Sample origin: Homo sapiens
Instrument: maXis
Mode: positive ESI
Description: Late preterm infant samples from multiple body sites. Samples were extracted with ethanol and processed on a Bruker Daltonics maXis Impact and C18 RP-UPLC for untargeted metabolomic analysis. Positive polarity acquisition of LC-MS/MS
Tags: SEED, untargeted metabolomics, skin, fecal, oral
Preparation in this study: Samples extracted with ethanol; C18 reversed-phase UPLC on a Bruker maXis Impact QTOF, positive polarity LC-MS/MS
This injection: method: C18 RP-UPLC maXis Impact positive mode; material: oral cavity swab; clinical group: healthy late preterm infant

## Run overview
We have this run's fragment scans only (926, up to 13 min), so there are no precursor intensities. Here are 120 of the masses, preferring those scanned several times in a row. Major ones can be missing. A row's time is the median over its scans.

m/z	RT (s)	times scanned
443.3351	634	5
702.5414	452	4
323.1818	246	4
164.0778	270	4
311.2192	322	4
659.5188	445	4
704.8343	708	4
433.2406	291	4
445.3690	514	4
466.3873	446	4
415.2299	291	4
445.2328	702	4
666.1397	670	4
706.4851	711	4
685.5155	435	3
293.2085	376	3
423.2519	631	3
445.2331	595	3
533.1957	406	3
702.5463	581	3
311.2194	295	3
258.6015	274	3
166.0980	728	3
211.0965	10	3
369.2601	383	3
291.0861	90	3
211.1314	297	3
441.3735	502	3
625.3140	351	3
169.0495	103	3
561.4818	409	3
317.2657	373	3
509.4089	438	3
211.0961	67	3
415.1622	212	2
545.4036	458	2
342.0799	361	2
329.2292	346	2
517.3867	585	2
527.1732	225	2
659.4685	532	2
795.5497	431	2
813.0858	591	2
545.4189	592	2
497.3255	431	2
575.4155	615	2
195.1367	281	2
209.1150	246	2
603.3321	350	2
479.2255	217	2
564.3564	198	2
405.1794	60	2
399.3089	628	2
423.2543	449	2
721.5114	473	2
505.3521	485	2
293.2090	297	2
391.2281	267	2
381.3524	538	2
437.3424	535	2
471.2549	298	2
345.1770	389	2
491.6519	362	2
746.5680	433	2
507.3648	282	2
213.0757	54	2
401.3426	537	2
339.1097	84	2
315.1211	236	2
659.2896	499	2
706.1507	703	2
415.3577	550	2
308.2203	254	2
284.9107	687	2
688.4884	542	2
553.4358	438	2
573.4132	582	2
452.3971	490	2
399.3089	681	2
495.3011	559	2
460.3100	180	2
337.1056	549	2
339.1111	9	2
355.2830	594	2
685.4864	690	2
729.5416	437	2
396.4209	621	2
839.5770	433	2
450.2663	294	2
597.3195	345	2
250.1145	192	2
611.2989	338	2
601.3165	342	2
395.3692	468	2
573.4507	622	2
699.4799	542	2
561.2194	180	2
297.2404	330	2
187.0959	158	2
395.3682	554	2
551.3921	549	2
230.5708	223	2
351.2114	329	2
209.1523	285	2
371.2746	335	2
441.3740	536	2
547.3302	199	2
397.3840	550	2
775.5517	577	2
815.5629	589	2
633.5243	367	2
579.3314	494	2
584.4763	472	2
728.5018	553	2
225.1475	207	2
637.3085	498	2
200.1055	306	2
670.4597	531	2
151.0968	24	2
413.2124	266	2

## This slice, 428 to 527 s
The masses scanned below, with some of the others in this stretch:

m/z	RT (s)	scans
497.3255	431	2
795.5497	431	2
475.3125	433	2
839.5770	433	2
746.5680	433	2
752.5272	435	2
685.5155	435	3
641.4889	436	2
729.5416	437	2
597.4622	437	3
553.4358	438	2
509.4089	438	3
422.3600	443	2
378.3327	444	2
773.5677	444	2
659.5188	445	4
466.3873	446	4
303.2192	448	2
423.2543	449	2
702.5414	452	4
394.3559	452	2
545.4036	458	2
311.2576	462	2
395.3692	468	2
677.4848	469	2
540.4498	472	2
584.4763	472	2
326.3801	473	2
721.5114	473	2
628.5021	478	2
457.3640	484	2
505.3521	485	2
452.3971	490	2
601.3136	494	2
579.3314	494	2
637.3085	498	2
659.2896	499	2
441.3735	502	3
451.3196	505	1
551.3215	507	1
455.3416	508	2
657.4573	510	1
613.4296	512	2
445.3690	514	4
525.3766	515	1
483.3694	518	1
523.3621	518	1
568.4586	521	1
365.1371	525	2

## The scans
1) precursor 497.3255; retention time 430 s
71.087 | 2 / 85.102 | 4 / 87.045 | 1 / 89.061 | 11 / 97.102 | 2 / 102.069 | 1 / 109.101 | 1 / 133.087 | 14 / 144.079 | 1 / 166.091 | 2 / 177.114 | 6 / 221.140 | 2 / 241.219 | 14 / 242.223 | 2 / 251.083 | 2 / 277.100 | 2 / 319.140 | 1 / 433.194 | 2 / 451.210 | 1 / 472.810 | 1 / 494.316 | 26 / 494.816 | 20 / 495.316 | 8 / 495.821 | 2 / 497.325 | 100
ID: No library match. Formula: undetermined. By mass alone: 97.102 C7H13+, 89.061 C4H9O2+, 87.045 C4H7O2+, 85.102 C6H13+, 71.087 C5H11+. Often a marker: 89.061 (polyethylene glycol unit); isomers are possible.

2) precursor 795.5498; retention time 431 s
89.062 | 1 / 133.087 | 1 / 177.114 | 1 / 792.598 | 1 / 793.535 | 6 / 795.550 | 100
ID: Ion formula probably C39H80NaO14+. Another ion of the same compound would help confirm this.

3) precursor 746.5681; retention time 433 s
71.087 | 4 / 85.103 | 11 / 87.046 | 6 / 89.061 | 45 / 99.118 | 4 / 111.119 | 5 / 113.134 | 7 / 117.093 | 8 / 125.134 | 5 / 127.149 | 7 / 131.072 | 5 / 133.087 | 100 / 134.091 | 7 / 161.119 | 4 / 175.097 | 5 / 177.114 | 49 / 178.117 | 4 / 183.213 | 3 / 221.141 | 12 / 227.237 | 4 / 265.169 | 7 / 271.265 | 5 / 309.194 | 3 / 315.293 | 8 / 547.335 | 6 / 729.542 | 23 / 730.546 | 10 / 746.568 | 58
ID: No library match. Formula: undetermined. Losses from the precursor: NH3 to 729.542. By mass alone: 127.149 C9H19+, 117.093 C6H13O2+, 113.134 C8H17+, 89.061 C4H9O2+, 87.046 C4H7O2+, 85.103 C6H13+. Often a marker: 89.061 (polyethylene glycol unit); isomers are possible.

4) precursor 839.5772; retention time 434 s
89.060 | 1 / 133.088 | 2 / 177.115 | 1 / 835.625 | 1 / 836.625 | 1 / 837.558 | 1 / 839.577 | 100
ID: Ion formula probably C41H84NaO15+. A better scan would help confirm this.

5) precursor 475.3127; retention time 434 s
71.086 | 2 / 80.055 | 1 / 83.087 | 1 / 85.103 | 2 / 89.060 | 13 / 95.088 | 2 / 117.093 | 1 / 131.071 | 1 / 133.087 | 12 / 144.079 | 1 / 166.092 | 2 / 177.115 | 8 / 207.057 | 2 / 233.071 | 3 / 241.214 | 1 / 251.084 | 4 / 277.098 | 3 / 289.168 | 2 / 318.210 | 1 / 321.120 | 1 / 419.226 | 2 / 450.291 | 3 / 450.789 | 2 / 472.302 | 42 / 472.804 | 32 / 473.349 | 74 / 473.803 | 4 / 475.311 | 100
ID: Ion formula probably C27H43N2O5+. This spectrum alone may not be enough to confirm it.

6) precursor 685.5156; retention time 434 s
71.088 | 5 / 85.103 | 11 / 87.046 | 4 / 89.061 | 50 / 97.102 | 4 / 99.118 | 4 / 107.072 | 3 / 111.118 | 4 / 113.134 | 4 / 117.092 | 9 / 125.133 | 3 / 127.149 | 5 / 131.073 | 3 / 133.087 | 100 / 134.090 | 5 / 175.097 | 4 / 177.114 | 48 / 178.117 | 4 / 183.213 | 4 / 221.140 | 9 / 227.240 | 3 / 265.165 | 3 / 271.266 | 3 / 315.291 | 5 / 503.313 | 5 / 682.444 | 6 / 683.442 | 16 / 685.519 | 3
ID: C35H73O12+; most likely C35H72O12 as [M+H]+. No structure assigned. (p = 0.89). Class: Organooxygen compounds.
Possible structures for C35H72O12 [M+H]+ (probability):
CCCCCCCCCCCCCOCCOCCOCCOCCOCCOCCOCCOCCOCCOCCOCCO (0.42)
CC(C)CCCCCCCCCCOCCOCCOCCOCCOCCOCCOCCOCCOCCOCCOCCO (0.05)
other (0.53)
Peak assignments:
315.291: C19H39O3+
221.140: C10H21O5+
177.114: C8H17O4+
133.087: C6H13O3+
127.149: C9H19+
117.092: C6H13O2+
113.134: C8H17+
111.118: C8H15+
89.061: C4H9O2+
85.103: C6H13+

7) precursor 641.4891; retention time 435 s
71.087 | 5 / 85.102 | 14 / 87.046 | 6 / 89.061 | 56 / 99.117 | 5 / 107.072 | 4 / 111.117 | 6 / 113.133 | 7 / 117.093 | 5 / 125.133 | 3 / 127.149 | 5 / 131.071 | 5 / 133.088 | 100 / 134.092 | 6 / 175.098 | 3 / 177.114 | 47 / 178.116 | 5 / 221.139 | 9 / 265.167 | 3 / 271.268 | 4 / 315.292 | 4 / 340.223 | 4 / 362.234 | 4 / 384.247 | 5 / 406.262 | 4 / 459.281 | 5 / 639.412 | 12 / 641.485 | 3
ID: C33H69O11+; most likely C33H68O11 as [M+H]+. No structure assigned. (p = 0.91). Class: Organooxygen compounds. A better scan would help confirm this.
Possible structures for C33H68O11 [M+H]+ (probability):
C13-Alcohol-10-ethoxylate, CCCCCCCCCCCCCOCCOCCOCCOCCOCCOCCOCCOCCOCCOCCO (0.30)
CC(C)CCCCCCCCCCOCCOCCOCCOCCOCCOCCOCCOCCOCCOCCO (0.03)
other (0.67)
Peak assignments:
641.485: precursor
459.281: C20H43O11+ (loss of C13H26)
221.139: C10H21O5+
133.088: C6H13O3+
131.071: C6H11O3+
127.149: C9H19+
117.093: C6H13O2+
113.133: C8H17+
111.117: C8H15+
99.117: C7H15+
89.061: C4H9O2+
85.102: C6H13+
71.087: C5H11+

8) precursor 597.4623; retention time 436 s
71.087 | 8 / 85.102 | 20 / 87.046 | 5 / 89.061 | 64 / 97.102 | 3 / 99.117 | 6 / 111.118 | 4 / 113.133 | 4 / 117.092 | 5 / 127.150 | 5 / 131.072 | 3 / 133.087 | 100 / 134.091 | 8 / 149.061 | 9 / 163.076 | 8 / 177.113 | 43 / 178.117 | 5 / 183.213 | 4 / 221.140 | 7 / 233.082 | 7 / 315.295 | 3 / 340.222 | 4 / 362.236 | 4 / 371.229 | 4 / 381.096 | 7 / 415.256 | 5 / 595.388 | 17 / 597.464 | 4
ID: Ion formula probably C31H65O10+. A better scan would help confirm this. (p = 0.61).
Possible structures for C31H64O10 [M+H]+ (probability):
CCCCCCCCCCCCCOCCOCCOCCOCCOCCOCCOCCOCCOCCO (0.14)
other (0.86)
Peak assignments:
415.256: C18H39O10+ (loss of C13H26)
221.140: C10H21O5+
177.113: C8H17O4+
163.076: C10H11O2+
149.061: C9H9O2+
133.087: C6H13O3+
117.092: C6H13O2+
113.133: C8H17+
99.117: C7H15+
89.061: C4H9O2+
85.102: C6H13+
71.087: C5H11+

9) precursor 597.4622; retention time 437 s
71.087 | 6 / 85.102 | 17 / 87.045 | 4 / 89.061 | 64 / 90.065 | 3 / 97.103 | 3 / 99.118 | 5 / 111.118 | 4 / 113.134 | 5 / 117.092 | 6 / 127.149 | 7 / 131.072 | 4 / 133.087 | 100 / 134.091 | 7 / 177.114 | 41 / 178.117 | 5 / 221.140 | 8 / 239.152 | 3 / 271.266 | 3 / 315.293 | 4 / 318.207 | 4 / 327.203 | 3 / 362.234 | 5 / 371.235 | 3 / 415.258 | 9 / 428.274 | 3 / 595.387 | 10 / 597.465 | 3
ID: C31H65O10+; most likely C31H64O10 as [M+H]+. No structure assigned. A better scan would help confirm this. (p = 0.74).
Possible structures for C31H64O10 [M+H]+ (probability):
CCCCCCCCCCCCCOCCOCCOCCOCCOCCOCCOCCOCCOCCO (0.19)
CC(C)CCCCCCCCCCOCCOCCOCCOCCOCCOCCOCCOCCOCCO (0.03)
other (0.78)
Peak assignments:
221.140: C10H21O5+
177.114: C8H17O4+
133.087: C6H13O3+
131.072: C6H11O3+
127.149: C9H19+
117.092: C6H13O2+
111.118: C8H15+
99.118: C7H15+
89.061: C4H9O2+
85.102: C6H13+

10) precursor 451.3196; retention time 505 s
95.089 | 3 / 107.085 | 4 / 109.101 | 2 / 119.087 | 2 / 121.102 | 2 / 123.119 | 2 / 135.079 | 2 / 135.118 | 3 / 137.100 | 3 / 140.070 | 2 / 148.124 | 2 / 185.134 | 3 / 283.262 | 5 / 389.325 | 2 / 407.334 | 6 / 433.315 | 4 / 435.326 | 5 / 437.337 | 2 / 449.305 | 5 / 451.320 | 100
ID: Ion formula probably C30H43O3+. A better scan would help confirm this. (p = 0.70).
Peak assignments:
451.320: precursor
407.334: C29H43O+ (loss of CO2)
283.262: C18H35O2+ (loss of C12H8O)
185.134: C14H17+
135.118: C10H15+
135.079: C9H11O+
121.102: C9H13+
119.087: C9H11+
109.101: C8H13+
107.085: C8H11+

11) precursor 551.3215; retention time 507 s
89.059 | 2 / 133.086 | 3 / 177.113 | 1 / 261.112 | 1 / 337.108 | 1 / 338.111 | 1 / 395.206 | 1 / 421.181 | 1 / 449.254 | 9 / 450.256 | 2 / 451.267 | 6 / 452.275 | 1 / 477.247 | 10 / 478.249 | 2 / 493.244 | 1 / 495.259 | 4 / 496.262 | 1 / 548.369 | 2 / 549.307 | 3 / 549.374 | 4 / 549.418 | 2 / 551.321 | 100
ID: Ion formula probably C33H44FN2O4+. A better scan would help confirm this. (p = 0.72).
Possible structures for C33H43FN2O4 [M+H]+ (probability):
Cc1nc2c(cc(C3CCC(C)(C)CC3)n2C)c(-c2cc(F)c3c(c2C)CCCO3)c1C(OC(C)(C)C)C(=O)O (0.27)
other (0.73)
Peak assignments:
551.321: precursor
495.259: C29H36FN2O4+ (loss of C4H8)
493.244: C29H34FN2O4+ (loss of C4H10)
477.247: C30H34FO4+ (loss of C3H10N2)
421.181: C26H26FO4+ (loss of C7H18N2)
261.112: C15H17O4+

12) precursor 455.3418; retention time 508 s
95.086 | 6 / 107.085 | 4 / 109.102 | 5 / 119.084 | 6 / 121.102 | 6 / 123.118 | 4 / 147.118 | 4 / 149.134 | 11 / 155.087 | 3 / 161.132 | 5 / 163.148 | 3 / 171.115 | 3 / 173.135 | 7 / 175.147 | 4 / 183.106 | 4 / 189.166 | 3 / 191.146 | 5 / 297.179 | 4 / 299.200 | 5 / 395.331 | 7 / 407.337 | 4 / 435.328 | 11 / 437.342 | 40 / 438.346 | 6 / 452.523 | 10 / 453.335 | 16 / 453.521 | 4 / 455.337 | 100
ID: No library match. Formula: undetermined. Losses from the precursor: CH4S to 407.337. By mass alone: 163.148 C12H19+, 149.134 C11H17+, 123.118 C9H15+, 121.102 C9H13+, 109.102 C8H13+, 95.086 C7H11+.

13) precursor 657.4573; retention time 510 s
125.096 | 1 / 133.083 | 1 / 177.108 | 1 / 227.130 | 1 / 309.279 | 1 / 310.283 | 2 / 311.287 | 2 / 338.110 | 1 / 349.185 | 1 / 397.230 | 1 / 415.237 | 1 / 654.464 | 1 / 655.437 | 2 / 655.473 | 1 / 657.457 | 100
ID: Ion formula C34H66NaO10+; adduct and structure open. A better scan would help confirm this.

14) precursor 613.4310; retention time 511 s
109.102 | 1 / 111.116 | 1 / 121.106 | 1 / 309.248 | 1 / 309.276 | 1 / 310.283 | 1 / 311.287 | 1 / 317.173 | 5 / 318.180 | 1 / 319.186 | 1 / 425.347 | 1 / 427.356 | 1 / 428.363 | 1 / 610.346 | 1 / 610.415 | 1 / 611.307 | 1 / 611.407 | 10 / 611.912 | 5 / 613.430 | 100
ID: Ion formula probably C32H62NaO9+. Another ion of the same compound would help confirm this.

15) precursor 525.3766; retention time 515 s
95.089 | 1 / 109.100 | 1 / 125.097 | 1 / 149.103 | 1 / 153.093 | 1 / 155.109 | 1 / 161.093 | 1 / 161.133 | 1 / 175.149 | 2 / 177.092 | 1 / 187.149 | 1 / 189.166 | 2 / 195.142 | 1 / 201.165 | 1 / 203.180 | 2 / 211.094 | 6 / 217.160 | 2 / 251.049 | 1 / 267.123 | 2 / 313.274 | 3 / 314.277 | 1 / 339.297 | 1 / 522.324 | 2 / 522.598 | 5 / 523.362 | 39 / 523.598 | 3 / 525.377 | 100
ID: C28H54NaO7+; most likely C28H54O7 as [M+Na]+. No structure assigned.

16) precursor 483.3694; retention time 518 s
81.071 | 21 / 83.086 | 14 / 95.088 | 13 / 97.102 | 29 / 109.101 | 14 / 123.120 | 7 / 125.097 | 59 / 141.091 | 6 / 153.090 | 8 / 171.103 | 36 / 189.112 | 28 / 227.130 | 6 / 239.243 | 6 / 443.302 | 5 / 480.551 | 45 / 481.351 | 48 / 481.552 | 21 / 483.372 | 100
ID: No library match. Formula: undetermined. By mass alone: 97.102 C7H13+, 83.086 C6H11+, 81.071 C6H9+.

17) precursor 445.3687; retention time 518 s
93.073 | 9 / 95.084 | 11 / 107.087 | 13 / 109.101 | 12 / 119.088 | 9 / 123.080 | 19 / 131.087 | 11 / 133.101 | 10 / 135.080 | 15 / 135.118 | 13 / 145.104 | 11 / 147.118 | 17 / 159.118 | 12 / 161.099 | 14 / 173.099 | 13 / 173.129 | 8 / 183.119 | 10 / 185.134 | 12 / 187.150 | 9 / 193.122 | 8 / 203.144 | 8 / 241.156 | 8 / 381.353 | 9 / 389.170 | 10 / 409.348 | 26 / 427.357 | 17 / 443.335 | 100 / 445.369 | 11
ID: Ion formula probably C29H49O3+. A better scan would help confirm this. (p = 0.81).
Peak assignments:
445.369: precursor
427.357: C29H47O2+ (loss of H2O)
409.348: C29H45O+ (loss of 2 H2O)
381.353: C28H45+ (loss of CH2O2 + H2O)
241.156: C17H21O+
203.144: C14H19O+
193.122: C12H17O2+
187.150: C14H19+
185.134: C14H17+
159.118: C12H15+
147.118: C11H15+
135.118: C10H15+
135.080: C9H11O+
133.101: C10H13+
131.087: C10H11+
123.080: C8H11O+
109.101: C8H13+
107.087: C8H11+
95.084: C7H11+

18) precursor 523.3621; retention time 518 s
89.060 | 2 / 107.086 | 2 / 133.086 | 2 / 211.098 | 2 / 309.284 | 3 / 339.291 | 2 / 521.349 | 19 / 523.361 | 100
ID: Ion formula probably C28H52NaO7+. A better scan would help confirm this.

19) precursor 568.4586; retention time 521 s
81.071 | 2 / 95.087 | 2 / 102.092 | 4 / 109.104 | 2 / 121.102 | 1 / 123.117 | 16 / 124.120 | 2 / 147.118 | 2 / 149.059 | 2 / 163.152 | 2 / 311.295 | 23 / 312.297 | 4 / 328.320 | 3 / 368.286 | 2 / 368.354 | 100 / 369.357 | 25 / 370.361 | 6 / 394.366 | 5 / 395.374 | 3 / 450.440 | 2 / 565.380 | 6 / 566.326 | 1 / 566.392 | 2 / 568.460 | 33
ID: C33H62NO6+; most likely C33H61NO6 as [M+H]+. No structure assigned. (p = 0.88).
Possible structures for C33H61NO6 [M+H]+ (probability):
CCCCCCCCCCCCCCCCCC(=O)OCCN1C(C)(C)CC(OC(=O)CCC(=O)O)CC1(C)C (in silico) (0.22)
other (0.78)
Peak assignments:
568.460: precursor
394.366: C25H48NO2+ (loss of C8H14O4)
368.354: C23H46NO2+
311.295: C20H39O2+
123.117: C9H15+
102.092: C5H12NO+

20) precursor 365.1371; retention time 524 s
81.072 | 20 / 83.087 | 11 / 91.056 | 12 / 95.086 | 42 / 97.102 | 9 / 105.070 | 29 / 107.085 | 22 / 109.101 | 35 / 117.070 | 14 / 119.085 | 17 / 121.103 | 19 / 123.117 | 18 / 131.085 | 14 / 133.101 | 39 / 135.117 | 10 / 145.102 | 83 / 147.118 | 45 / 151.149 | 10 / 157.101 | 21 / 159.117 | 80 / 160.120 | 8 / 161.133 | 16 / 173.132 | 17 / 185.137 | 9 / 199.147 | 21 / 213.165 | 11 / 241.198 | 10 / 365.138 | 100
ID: Ion formula probably C22H21O5+. (p = 0.64).
Peak assignments:
365.138: precursor
159.117: C12H15+
157.101: C12H13+
147.118: C11H15+
145.102: C11H13+
135.117: C10H15+
133.101: C10H13+
131.085: C10H11+
121.103: C9H13+
119.085: C9H11+
117.070: C9H9+
109.101: C8H13+
107.085: C8H11+
105.070: C8H9+
97.102: C7H13+
95.086: C7H11+
91.056: C7H7+
83.087: C6H11+
81.072: C6H9+

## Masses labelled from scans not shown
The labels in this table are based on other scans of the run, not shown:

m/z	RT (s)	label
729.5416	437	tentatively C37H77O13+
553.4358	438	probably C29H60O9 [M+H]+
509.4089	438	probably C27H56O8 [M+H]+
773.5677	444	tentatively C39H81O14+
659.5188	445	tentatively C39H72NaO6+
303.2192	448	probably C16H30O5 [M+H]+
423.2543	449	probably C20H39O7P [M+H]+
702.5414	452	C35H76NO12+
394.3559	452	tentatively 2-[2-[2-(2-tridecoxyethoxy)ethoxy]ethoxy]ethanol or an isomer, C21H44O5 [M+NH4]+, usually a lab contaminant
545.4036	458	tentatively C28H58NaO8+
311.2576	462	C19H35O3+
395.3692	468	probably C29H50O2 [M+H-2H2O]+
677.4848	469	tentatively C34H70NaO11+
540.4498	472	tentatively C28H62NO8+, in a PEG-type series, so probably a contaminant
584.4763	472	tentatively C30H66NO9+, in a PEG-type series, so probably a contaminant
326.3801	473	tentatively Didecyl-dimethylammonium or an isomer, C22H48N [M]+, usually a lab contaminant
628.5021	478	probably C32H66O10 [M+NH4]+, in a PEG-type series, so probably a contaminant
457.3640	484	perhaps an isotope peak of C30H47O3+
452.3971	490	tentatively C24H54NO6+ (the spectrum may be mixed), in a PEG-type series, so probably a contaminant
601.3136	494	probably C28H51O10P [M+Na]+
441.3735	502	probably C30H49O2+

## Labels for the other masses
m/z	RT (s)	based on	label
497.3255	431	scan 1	unlabelled
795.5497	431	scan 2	tentatively C39H80NaO14+
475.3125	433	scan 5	tentatively C27H43N2O5+
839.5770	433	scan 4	tentatively C41H84NaO15+
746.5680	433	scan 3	unlabelled
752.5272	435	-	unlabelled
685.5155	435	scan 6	probably C35H72O12 [M+H]+
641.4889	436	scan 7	probably C33H68O11 [M+H]+
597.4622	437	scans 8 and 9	probably C31H64O10 [M+H]+
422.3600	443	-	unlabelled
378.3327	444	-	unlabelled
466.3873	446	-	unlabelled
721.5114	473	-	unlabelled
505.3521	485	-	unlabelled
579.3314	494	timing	probably [M+H]+ of the molecule that gives 601.3136 (C28H51O10P)
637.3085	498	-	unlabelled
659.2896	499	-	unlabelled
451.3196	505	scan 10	tentatively C30H43O3+
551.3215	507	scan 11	tentatively C33H44FN2O4+
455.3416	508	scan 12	unlabelled
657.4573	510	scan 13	probably C34H66NaO10+
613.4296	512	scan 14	tentatively C32H62NaO9+
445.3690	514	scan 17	tentatively C29H49O3+
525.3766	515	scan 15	probably C28H54O7 [M+Na]+
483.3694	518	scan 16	unlabelled
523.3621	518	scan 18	tentatively C28H52NaO7+
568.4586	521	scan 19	probably C33H61NO6 [M+H]+
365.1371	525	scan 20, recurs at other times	tentatively C22H21O5+ (perhaps background, or a peak's tail)

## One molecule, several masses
- At 494 s, 2 masses probably come from one molecule, C28H51O10P: 601.3136 [M+Na]+ and 579.3314 [M+H]+.